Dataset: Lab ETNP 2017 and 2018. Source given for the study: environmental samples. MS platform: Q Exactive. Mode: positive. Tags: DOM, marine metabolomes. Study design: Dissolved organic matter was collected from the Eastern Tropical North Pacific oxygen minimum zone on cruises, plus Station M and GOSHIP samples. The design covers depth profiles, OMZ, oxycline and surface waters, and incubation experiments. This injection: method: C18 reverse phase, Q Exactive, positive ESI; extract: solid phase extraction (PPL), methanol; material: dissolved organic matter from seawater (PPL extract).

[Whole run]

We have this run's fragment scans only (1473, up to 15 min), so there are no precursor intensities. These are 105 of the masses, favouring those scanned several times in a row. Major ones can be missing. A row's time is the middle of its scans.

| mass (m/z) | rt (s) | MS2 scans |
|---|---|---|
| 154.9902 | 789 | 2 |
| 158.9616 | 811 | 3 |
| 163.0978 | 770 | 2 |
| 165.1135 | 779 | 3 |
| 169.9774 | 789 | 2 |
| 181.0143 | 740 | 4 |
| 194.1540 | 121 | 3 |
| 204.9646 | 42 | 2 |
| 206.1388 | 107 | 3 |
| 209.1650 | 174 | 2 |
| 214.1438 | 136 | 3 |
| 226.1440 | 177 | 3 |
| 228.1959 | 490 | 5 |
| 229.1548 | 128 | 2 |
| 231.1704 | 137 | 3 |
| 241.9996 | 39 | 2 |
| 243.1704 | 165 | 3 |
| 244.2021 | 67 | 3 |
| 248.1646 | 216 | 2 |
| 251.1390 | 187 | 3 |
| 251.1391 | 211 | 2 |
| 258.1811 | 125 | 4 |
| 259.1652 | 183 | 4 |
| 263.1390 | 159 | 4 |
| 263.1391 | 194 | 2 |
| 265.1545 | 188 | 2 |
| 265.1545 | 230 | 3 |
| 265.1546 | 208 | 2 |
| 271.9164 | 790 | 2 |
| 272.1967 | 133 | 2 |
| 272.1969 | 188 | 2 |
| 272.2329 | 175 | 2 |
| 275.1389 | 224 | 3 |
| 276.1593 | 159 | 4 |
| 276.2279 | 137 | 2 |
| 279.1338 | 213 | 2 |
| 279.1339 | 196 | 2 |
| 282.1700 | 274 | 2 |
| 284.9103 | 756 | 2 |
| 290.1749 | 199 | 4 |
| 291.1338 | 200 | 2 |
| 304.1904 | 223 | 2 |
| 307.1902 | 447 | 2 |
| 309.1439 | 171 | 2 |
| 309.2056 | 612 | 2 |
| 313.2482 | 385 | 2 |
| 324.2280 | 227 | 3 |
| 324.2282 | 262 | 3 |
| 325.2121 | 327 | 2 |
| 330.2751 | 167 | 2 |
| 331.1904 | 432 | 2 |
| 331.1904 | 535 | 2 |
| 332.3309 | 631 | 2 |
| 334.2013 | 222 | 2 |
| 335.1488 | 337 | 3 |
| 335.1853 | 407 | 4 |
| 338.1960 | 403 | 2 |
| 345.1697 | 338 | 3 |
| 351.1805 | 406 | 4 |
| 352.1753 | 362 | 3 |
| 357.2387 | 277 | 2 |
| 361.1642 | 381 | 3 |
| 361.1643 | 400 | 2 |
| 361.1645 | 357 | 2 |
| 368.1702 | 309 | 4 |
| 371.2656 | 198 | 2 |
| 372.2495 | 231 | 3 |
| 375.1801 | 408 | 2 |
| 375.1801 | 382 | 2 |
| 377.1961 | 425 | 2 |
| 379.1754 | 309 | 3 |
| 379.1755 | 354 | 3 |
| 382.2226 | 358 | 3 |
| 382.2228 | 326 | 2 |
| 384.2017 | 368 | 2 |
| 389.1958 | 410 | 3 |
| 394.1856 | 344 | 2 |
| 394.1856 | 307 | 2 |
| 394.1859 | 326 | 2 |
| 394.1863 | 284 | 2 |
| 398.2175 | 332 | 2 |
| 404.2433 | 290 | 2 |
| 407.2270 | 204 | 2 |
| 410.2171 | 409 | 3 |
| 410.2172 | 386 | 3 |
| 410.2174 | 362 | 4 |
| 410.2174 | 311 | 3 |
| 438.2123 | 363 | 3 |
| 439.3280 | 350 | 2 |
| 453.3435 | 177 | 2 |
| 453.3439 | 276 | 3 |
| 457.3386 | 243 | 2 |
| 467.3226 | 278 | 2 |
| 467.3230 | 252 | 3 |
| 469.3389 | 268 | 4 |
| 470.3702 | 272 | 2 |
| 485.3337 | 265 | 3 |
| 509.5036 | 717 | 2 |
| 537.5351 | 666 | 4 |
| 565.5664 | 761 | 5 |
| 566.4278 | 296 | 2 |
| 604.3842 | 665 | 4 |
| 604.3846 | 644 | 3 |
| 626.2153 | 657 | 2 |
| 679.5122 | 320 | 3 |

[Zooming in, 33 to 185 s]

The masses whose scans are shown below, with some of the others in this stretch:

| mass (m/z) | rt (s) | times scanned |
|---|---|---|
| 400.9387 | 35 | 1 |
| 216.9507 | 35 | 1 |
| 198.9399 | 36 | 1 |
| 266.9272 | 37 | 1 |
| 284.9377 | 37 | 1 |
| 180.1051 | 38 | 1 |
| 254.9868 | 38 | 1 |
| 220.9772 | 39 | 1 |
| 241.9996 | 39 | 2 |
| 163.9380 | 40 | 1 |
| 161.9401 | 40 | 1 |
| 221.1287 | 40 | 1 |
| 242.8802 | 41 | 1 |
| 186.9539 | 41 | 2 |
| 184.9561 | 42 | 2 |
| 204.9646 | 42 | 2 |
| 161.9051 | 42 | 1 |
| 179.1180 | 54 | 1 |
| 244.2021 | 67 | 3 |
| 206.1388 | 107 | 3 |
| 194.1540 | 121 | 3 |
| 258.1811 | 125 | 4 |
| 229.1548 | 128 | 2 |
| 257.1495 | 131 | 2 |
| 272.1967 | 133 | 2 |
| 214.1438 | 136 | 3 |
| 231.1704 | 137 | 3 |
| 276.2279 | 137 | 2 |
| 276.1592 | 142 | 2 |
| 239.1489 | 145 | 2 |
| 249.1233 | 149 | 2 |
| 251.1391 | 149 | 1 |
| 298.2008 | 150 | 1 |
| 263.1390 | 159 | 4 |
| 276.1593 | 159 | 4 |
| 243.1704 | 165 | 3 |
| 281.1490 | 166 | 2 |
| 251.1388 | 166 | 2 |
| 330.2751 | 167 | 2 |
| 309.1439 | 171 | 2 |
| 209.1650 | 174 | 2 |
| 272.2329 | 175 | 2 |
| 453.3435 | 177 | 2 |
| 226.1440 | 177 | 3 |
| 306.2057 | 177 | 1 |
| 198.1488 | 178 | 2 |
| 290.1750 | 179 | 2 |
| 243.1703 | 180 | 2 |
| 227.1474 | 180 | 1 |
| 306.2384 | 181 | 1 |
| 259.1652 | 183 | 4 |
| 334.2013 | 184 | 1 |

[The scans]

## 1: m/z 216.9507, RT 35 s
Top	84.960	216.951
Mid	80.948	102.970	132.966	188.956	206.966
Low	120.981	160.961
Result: Likely inorganic or metal-containing ion.

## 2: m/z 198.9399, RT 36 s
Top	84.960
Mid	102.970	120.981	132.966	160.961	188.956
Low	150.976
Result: Likely inorganic or metal-containing ion.

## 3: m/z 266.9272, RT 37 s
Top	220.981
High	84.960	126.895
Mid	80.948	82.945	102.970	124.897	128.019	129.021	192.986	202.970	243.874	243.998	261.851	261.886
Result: Likely inorganic or metal-containing ion.

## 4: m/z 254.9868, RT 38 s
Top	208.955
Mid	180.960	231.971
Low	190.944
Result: Likely inorganic or metal-containing ion.

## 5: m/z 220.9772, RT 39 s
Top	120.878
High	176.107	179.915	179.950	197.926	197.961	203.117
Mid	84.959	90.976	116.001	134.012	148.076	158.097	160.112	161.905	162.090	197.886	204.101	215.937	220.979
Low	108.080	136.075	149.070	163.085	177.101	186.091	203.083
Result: Unassigned.

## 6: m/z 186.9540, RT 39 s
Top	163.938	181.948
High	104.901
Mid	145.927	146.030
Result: Likely inorganic or metal-containing ion.

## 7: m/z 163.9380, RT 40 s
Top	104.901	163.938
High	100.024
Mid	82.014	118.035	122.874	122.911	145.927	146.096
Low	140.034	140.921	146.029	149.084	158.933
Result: Not annotated.

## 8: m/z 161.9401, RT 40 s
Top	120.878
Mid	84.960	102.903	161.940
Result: Likely inorganic or metal-containing ion.

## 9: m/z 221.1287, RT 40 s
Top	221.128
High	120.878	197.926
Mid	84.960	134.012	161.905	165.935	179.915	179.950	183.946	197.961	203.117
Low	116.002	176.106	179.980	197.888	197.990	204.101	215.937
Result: Ion formula probably C12H17N2O2+. This spectrum alone may not be enough to confirm it. Some main peaks are unassigned, so the spectrum may be mixed.

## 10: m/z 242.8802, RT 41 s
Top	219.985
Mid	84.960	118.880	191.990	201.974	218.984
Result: Likely inorganic or metal-containing ion.

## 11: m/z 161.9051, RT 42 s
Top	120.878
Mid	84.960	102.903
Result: Likely inorganic or metal-containing ion.

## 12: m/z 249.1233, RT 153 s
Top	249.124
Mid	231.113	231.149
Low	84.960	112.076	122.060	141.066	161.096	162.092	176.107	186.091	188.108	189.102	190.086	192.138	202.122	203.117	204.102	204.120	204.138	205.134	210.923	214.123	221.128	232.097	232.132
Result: Ion formula probably C13H17N2O3+.
Fragment ions:
  112.076 C6H10NO+
  122.060 C7H8NO+
  141.066 C6H9N2O2+
  161.096 C11H13O+
  162.092 C10H12NO+
  176.107 C11H14NO+
  186.091 C12H12NO+
  188.108 C12H14NO+
  189.102 C11H13N2O+
  190.086 C11H12NO2+
  203.117 C12H15N2O+
  204.102 C12H14NO2+
  205.134 C12H17N2O+
  221.128 C12H17N2O2+
  231.113 C13H15N2O2+
  232.097 C13H14NO3+
  249.124 C13H17N2O3+ (precursor)

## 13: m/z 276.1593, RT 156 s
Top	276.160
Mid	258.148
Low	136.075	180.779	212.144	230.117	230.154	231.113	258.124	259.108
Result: The ion is C16H22NO3+.

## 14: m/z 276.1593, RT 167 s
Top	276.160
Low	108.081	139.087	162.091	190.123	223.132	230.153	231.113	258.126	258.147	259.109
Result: Likely formula C16H21NO3 ([M+H]+, ion C16H22NO3+).

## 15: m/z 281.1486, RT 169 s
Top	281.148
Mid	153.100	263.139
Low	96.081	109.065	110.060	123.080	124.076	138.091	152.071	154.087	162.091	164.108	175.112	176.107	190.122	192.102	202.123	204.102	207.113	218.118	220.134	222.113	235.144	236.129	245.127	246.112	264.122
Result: Mass differences fit NH3 to 264.122, H2O + NH3 to 246.112, 2 H2O to 245.127. Fragments with one fitting formula: 152.071 C8H10NO2+, 138.091 C8H12NO+, 124.076 C7H10NO+, 96.081 C6H10N+.

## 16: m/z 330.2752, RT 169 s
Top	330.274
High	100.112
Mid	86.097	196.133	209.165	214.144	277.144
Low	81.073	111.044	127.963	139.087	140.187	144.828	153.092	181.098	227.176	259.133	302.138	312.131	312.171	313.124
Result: Likely formula C17H35N3O3 ([M+H]+, ion C17H36N3O3+). A better scan would help confirm this.
Fragment ions:
  86.097 C5H12N+
  100.112 C6H14N+
  111.044 C6H7O2+
  139.087 C7H11N2O+
  214.144 C11H20NO3+
  227.176 C12H23N2O2+
  330.274 C17H36N3O3+ (precursor)

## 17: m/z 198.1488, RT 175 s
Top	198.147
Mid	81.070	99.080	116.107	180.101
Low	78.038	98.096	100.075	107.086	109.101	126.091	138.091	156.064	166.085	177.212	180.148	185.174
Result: Likely formula C11H19NO2 ([M+H]+, ion C11H20NO2+).
Candidates for C11H19NO2 [M+H]+, with the chance of each:
  C=CCCC(=O)NCCCCCC=O (in silico): 0.13
  N-(3-hydroxy-2,2-dimethylcyclobutyl)-3-methylbut-2-enamide, CC(C)=CC(=O)NC1CC(O)C1(C)C: 0.09
  N-(4-hydroxycyclohexyl)-3-methylbut-2-enamide, CC(C)=CC(=O)NC1CCC(O)CC1: 0.03
  something else: 0.75
Fragment ions:
  81.070 C6H9+
  98.096 C6H12N+
  99.080 C6H11O+
  100.075 C5H10NO+
  107.086 C8H11+
  109.101 C8H13+
  116.107 C6H14NO+
  126.091 C7H12NO+
  138.091 C8H12NO+
  198.147 C11H20NO2+ (precursor)

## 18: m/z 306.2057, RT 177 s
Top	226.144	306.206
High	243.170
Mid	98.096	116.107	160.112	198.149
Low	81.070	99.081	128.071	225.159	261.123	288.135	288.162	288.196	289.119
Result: Ion formula probably C18H28NO3+.
Fragment ions:
  81.070 C6H9+
  98.096 C6H12N+
  99.081 C6H11O+
  116.107 C6H14NO+
  128.071 C6H10NO2+
  160.112 C11H14N+
  198.149 C11H20NO2+
  226.144 C12H20NO3+
  288.196 C18H26NO2+
  306.206 C18H28NO3+ (precursor)

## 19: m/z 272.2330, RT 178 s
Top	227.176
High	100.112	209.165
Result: Candidate ion formulas, none certain: C14H30N3O2+ 0.72. Top candidate: [M+H]+ of C14H29N3O2. If C14H30N3O2+: assigned product ions: 227.176 C12H23N2O2+, 209.165 C12H21N2O+, 100.112 C6H14N+. Mass differences fit C2H7N to 227.176.

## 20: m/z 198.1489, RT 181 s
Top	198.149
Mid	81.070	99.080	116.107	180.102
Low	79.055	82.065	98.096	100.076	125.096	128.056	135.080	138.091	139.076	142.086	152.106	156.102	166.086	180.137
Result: Likely formula C11H19NO2 ([M+H]+, ion C11H20NO2+).
Candidates for C11H19NO2 [M+H]+, with the chance of each:
  C=CCCC(=O)NCCCCCC=O (in silico): 0.13
  N-(3-hydroxy-2,2-dimethylcyclobutyl)-3-methylbut-2-enamide, CC(C)=CC(=O)NC1CC(O)C1(C)C: 0.09
  N-(4-hydroxycyclohexyl)-3-methylbut-2-enamide, CC(C)=CC(=O)NC1CCC(O)CC1: 0.03
  something else: 0.75
Fragment ions:
  79.055 C6H7+
  81.070 C6H9+
  82.065 C5H8N+
  98.096 C6H12N+
  99.080 C6H11O+
  100.076 C5H10NO+
  116.107 C6H14NO+
  125.096 C8H13O+
  135.080 C9H11O+
  138.091 C8H12NO+
  139.076 C8H11O2+
  142.086 C7H12NO2+
  152.106 C9H14NO+
  156.102 C8H14NO2+
  180.137 C11H18NO+
  198.149 C11H20NO2+ (precursor)

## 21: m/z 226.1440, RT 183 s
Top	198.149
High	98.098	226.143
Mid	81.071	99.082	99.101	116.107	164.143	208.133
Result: The ion is C12H20NO3+. A better scan would help confirm this.
Fragment ions:
  116.107 C6H14NO+
  164.143 C11H18N+
  198.149 C11H20NO2+
  208.133 C12H18NO2+
  226.143 C12H20NO3+ (precursor)

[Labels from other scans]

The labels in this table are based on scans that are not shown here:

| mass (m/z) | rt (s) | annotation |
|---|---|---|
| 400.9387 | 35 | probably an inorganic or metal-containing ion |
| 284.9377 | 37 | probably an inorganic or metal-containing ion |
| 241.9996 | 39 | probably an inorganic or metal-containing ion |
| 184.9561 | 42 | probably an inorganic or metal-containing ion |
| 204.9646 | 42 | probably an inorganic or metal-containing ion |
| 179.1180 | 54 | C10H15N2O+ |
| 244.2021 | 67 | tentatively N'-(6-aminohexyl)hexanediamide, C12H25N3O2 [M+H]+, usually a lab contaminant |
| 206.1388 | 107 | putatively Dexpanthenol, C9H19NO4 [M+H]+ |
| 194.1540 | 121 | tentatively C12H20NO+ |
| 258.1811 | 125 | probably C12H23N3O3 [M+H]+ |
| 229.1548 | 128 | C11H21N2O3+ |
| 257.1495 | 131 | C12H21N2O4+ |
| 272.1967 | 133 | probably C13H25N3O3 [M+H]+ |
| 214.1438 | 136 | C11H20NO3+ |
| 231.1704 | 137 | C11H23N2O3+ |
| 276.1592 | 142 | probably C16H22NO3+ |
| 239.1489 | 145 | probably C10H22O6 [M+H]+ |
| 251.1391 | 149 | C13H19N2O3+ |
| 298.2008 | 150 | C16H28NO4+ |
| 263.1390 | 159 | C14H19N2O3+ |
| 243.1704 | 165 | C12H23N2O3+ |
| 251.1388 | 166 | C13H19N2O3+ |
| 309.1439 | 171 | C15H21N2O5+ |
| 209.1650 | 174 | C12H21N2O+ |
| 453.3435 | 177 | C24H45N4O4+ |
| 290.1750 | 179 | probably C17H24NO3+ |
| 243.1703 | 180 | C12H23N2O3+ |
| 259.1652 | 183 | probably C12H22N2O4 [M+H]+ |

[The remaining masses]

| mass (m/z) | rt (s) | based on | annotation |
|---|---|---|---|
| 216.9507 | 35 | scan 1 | probably an inorganic or metal-containing ion |
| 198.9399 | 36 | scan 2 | probably an inorganic or metal-containing ion |
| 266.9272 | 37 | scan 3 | probably an inorganic or metal-containing ion |
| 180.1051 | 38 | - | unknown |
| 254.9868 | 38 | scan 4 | probably an inorganic or metal-containing ion |
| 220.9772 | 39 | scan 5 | unknown |
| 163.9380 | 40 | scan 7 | unknown |
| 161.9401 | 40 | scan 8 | probably an inorganic or metal-containing ion |
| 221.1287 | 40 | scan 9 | tentatively C12H17N2O2+ (the spectrum may be mixed) |
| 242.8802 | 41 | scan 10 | probably an inorganic or metal-containing ion |
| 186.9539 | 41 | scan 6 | probably an inorganic or metal-containing ion |
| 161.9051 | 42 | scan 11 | probably an inorganic or metal-containing ion |
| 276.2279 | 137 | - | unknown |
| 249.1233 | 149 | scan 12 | tentatively C13H17N2O3+ |
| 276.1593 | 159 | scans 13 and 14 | probably C16H21NO3 [M+H]+ |
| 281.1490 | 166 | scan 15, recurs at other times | unknown (perhaps background, or a peak's tail) |
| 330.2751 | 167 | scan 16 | probably C17H35N3O3 [M+H]+ |
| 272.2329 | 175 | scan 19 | unknown |
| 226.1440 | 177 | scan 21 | probably C12H20NO3+ |
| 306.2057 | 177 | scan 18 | tentatively C18H28NO3+ |
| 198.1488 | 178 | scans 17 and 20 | probably C11H19NO2 [M+H]+ |
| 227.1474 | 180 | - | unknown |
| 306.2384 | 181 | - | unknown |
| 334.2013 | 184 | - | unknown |